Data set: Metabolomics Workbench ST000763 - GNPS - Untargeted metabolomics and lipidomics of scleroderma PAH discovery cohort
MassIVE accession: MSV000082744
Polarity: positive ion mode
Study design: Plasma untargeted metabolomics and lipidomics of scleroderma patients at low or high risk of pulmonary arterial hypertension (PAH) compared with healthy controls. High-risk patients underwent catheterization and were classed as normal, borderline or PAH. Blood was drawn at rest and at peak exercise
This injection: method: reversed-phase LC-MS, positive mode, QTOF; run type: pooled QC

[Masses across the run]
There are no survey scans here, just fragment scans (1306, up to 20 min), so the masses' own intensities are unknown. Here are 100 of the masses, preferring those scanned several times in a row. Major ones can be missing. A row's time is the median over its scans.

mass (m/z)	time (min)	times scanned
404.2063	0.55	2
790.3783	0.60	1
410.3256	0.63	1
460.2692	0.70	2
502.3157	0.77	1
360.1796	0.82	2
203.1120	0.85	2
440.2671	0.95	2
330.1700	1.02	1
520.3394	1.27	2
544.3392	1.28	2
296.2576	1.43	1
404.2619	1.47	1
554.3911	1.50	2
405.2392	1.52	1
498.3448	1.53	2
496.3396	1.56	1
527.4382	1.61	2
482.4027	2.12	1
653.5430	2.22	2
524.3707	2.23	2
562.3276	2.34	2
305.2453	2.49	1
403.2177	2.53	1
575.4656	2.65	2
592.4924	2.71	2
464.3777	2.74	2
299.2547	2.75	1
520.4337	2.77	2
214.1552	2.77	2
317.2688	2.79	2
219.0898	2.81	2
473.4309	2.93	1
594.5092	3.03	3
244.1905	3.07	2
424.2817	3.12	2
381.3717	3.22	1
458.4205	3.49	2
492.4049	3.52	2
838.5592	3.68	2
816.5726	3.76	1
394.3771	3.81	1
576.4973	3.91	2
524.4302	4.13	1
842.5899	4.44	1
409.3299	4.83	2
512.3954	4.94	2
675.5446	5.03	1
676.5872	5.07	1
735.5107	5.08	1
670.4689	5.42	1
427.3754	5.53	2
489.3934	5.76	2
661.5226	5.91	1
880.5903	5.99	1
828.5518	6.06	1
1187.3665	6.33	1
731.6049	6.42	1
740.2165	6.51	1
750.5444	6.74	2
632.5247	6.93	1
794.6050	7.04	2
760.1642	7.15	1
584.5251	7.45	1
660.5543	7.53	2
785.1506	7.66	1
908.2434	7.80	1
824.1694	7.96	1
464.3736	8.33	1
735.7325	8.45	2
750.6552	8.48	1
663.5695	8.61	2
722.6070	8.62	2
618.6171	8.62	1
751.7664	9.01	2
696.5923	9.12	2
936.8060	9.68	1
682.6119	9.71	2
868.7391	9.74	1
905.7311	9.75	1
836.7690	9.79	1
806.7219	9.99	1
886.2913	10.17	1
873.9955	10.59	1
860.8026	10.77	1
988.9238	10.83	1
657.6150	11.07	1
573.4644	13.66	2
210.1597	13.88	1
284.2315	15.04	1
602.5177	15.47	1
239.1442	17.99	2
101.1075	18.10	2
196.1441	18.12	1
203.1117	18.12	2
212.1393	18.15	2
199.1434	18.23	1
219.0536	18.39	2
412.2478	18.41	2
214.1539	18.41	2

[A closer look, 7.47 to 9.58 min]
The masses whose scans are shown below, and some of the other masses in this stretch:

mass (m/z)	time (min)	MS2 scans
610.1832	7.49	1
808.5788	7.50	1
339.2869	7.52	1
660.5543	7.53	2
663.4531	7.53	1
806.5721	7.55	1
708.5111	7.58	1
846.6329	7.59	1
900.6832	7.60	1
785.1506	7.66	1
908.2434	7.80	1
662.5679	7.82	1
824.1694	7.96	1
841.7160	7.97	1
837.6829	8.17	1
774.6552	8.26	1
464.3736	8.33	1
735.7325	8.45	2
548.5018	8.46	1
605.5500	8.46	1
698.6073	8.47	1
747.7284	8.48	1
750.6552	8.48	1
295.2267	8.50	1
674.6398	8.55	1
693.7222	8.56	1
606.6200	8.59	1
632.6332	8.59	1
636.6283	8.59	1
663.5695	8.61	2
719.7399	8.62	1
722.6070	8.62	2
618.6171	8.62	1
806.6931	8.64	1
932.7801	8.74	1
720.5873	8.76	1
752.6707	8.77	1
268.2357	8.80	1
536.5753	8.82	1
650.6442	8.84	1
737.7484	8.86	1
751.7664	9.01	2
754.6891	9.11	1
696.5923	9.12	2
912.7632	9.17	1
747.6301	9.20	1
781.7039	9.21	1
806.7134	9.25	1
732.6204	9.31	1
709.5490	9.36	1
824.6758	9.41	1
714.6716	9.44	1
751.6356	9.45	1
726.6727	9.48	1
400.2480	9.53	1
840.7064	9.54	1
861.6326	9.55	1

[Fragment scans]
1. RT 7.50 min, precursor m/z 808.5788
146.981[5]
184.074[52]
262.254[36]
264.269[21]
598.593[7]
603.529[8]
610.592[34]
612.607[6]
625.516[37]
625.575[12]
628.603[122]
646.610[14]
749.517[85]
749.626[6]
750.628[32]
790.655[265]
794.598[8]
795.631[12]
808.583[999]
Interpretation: Tentative composition C44H84NNaO8P+.

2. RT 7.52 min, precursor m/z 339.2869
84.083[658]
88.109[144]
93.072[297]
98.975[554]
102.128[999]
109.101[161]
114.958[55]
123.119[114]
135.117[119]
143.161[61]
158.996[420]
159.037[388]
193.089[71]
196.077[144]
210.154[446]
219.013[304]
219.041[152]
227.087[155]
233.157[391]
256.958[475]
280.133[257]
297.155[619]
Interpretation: Fragments with one fitting formula: 135.117 C10H15+, 109.101 C8H13+, 102.128 C6H16N+. Formula: undetermined. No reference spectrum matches.

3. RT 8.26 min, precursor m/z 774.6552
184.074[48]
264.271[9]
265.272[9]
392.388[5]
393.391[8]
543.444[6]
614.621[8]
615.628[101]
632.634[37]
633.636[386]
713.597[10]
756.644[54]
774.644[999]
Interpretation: Tentative composition C44H90N2O6P+. What was isolated is the M+1 isotope of that ion. (p = 0.51)

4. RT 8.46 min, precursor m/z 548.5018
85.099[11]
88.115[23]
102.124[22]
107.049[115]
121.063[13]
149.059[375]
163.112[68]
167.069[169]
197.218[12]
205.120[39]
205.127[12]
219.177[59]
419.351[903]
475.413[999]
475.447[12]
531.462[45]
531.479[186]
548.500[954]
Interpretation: Mass differences fit NH3 to 531.479. Fragments with one fitting formula: 163.112 C11H15O+. Formula: undetermined. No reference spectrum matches.

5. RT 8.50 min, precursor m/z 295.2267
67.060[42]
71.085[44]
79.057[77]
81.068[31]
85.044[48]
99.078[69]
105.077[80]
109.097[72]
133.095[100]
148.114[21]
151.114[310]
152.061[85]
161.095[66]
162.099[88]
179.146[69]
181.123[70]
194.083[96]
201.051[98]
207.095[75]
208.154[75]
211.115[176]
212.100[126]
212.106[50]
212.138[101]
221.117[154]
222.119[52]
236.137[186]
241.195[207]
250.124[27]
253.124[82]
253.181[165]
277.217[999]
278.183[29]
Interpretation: Mass differences fit H2O to 277.217, C3H6 to 253.181, 3 H2O to 241.195. Formula: undetermined. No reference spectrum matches.

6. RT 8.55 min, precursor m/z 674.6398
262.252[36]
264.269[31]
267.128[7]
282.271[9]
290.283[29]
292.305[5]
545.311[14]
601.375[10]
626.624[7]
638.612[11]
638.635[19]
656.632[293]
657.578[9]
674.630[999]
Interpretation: Mass differences fit H2O to 656.632. Candidate ion formulas, none certain: C44H84NO3+ 0.79. Top candidate: [M+H]+ of C44H83NO3. If C44H84NO3+: assigned product ions: 656.632 C44H82NO2+, 264.269 C18H34N+, 262.252 C18H32N+. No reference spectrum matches.

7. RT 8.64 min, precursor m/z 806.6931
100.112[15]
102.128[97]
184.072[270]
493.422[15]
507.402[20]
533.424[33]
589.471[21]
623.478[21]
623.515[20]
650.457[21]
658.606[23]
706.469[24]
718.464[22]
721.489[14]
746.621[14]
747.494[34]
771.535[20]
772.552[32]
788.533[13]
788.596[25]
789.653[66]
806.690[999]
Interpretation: Fragments with one fitting formula: 102.128 C6H16N+, 100.112 C6H14N+. Formula: undetermined. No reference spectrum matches.

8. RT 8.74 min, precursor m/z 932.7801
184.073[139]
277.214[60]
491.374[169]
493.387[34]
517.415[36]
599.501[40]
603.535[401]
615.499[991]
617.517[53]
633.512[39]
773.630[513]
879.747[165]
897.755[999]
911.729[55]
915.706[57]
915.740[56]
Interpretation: Tentative composition C57H104NO8+. What was isolated is the M+2 isotope of that ion. (p = 0.53)

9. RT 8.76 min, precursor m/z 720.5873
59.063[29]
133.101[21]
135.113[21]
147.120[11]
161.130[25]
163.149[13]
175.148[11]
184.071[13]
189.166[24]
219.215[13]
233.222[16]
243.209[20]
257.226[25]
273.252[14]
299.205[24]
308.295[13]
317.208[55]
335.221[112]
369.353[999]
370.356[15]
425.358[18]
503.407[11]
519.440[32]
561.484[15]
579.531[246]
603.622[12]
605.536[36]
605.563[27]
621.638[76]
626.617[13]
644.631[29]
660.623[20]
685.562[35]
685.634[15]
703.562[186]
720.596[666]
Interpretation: Tentative composition C45H79NNaO4+. Another ion of the same compound would help confirm this. (p = 0.80).
Assigned peaks: 317.208 C18H30NaO3+ | 369.353 C27H45+ | 579.531 C35H72NaO4+ | 703.562 C45H76NaO4+ (loss of NH3) | 720.596 C45H79NNaO4+ (precursor)

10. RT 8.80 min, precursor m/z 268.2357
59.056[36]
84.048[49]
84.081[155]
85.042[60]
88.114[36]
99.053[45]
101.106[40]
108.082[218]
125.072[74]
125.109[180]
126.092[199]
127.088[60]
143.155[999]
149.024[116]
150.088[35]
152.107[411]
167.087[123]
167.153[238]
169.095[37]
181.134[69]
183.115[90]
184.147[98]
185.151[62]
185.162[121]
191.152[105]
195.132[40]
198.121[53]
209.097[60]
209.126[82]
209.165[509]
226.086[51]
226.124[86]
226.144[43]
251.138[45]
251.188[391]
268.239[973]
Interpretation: Fragments with one fitting formula: 143.155 C8H19N2+. Formula: undetermined. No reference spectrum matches.

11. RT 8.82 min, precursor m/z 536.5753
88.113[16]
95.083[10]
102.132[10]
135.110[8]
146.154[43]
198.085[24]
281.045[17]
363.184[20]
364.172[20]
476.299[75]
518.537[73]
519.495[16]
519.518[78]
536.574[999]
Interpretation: Fragments with one fitting formula: 146.154 C8H20NO+, 88.113 C5H14N+. Formula: undetermined. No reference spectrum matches.

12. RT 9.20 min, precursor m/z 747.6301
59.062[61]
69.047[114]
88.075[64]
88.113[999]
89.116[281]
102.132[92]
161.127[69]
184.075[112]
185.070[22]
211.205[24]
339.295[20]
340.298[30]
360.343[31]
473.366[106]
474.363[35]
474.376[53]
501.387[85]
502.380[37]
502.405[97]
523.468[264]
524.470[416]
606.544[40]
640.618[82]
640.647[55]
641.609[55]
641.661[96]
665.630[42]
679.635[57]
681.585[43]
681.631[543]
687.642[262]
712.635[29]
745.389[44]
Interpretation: Fragments with one fitting formula: 88.113 C5H14N+, 88.075 C4H10NO+. Formula: undetermined. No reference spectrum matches.

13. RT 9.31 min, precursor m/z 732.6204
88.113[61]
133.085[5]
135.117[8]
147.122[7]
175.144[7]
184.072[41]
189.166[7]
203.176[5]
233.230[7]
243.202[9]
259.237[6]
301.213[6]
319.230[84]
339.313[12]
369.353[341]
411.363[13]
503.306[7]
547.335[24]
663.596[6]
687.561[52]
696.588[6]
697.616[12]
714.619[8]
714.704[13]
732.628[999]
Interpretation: Mass differences fit C2H7N to 687.561. Fragments with one fitting formula: 88.113 C5H14N+. Formula: undetermined. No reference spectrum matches.

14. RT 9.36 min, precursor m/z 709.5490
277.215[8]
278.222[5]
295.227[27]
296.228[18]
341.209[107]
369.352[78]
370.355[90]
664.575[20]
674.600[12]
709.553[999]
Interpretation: Tentative composition C47H74NaO3+. Another ion of the same compound would help confirm this. (p = 0.57).
Assigned peaks: 341.209 C20H30NaO3+ | 709.553 C47H74NaO3+ (precursor)

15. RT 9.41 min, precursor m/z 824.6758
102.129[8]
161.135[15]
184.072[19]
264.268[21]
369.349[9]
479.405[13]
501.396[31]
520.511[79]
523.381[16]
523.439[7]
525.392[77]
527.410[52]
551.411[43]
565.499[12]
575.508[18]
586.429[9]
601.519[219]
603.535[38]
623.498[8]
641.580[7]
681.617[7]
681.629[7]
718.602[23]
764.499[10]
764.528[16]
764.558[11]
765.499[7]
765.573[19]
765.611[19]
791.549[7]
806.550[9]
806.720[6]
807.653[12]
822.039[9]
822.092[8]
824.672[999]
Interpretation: Tentative composition C52H90NO6+. This scan alone may not settle the call. (p = 0.88).
Assigned peaks: 264.268 C18H34N+ | 501.396 C32H53O4+ | 520.511 C34H66NO2+ | 523.381 C34H51O4+ | 525.392 C34H53O4+ | 527.410 C34H55O4+ | 551.411 C36H55O4+ | 565.499 C39H65O2+ | 601.519 C39H69O4+ | 603.535 C39H71O4+ | 718.602 C44H80NO6+ | 807.653 C52H87O6+ (loss of NH3) | 824.672 C52H90NO6+ (precursor)

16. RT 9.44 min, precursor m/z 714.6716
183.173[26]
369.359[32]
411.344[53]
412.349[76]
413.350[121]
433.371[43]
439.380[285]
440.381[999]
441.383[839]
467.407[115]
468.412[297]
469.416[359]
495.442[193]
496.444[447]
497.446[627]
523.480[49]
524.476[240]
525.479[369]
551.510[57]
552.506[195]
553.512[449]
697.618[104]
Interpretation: Tentative composition C45H89NNaO3+. Another ion of the same compound would help confirm this.

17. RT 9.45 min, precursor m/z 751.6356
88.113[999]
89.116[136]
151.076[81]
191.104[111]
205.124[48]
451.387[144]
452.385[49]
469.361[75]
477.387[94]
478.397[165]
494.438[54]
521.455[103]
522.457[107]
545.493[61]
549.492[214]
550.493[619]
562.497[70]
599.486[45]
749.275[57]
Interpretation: Tentative composition C53H83O2+. Another ion of the same compound would help confirm this.

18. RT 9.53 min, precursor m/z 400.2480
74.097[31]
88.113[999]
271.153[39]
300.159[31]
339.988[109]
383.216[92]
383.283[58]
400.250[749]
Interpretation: Fragments with one fitting formula: 88.113 C5H14N+. Candidate ion formulas, none certain: C24H34NO4+ 0.46; C17H39NO7P+ 0.11. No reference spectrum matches.

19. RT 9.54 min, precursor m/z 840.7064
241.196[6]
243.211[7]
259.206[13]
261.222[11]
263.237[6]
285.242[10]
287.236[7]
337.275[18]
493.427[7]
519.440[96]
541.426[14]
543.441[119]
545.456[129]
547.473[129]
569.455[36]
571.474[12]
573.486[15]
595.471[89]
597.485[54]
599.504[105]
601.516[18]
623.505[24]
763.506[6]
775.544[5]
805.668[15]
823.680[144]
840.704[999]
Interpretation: Level 3: TG 50:6 | C53H90O6 | [M+NH4]+.
Assigned peaks: 241.196 C18H25+ | 243.211 C18H27+ | 259.206 C18H27O+ | 261.222 C18H29O+ | 285.242 C17H33O3+ | 287.236 C20H31O+ | 337.275 C21H37O3+ | 493.427 C31H57O4+ | 519.440 C33H59O4+ | 541.426 C35H57O4+ | 543.441 C35H59O4+ | 545.456 C35H61O4+ | 547.473 C35H63O4+ | 569.455 C37H61O4+ | 571.474 C37H63O4+ | 573.486 C37H65O4+ | 595.471 C39H63O4+ | 597.485 C39H65O4+ | 599.504 C39H67O4+ | 601.516 C39H69O4+ | 623.505 C41H67O4+ | 805.668 C53H89O5+ (loss of H2O + NH3) | 823.680 C53H91O6+ (loss of NH3) | 840.704 C53H94NO6+ (precursor)

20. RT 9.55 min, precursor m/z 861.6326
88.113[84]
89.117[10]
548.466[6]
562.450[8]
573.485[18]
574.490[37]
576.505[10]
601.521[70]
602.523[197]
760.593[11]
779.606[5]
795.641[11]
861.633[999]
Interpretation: Comes out with scan 19, and together they fit one molecule, C53H90O6, as [M+NH4]+ there and [M+K]+ here. The ion is then C53H90KO6+.
Assigned peaks: 574.490 C39H67K+• | 601.521 C39H69O4+ | 602.523 C41H71K+• | 861.633 C53H90KO6+ (precursor)

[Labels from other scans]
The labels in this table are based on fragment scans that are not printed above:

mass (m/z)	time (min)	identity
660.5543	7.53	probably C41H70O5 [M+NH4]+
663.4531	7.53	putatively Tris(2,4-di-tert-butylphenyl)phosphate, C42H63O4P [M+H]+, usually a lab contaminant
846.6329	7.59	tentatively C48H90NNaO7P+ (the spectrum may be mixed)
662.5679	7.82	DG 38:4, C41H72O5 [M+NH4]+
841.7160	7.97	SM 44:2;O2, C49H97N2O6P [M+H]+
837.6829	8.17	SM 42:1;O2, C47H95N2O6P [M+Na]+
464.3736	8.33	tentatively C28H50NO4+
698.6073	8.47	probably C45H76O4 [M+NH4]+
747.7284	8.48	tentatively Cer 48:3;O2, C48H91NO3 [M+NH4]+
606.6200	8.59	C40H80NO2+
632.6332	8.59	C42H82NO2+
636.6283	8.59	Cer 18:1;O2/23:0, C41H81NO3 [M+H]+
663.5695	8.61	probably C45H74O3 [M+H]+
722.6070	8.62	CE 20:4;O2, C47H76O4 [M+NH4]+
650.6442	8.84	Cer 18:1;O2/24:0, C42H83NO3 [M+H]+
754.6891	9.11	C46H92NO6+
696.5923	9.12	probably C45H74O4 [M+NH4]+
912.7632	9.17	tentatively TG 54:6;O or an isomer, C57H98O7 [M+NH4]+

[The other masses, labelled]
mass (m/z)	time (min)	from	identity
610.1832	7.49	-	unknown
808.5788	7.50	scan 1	tentatively C44H84NNaO8P+
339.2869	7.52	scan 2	unknown
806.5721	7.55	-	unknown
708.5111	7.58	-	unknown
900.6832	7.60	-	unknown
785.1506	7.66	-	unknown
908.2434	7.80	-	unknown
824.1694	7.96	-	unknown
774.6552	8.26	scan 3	perhaps an isotope peak of C44H90N2O6P+
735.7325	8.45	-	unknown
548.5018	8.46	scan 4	unknown
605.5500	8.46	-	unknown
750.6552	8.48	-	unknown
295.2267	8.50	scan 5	unknown
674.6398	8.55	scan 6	unknown
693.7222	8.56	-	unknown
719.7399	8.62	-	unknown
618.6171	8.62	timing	probably [M+H-H2O]+ of the molecule that gives 636.6283 (Cer 18:1;O2/23:0)
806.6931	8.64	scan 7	unknown
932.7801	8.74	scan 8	perhaps an isotope peak of C57H104NO8+
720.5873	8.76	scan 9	tentatively C45H79NNaO4+
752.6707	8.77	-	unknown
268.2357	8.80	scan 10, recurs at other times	unknown (perhaps background, or a peak's tail)
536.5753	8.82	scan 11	unknown
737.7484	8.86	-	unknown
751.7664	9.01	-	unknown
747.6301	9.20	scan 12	unknown
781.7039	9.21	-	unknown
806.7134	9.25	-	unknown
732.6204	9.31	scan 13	unknown
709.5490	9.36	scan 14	tentatively C47H74NaO3+
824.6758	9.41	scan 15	tentatively C52H90NO6+
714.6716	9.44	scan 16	tentatively C45H89NNaO3+
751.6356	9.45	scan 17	tentatively C53H83O2+
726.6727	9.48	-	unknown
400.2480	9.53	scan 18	unknown
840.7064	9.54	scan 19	TG 50:6, C53H90O6 [M+NH4]+
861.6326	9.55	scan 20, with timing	probably [M+K]+ of the molecule that gives 840.7064 (TG 50:6)

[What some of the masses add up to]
- At 8.59 min, 2 masses probably come from one molecule, Cer 18:1;O2/23:0 (C41H81NO3): 636.6283 [M+H]+ and 618.6171 [M+H-H2O]+.
- At 9.54 min, 2 masses probably come from one molecule, TG 50:6 (C53H90O6): 840.7064 [M+NH4]+ and 861.6326 [M+K]+.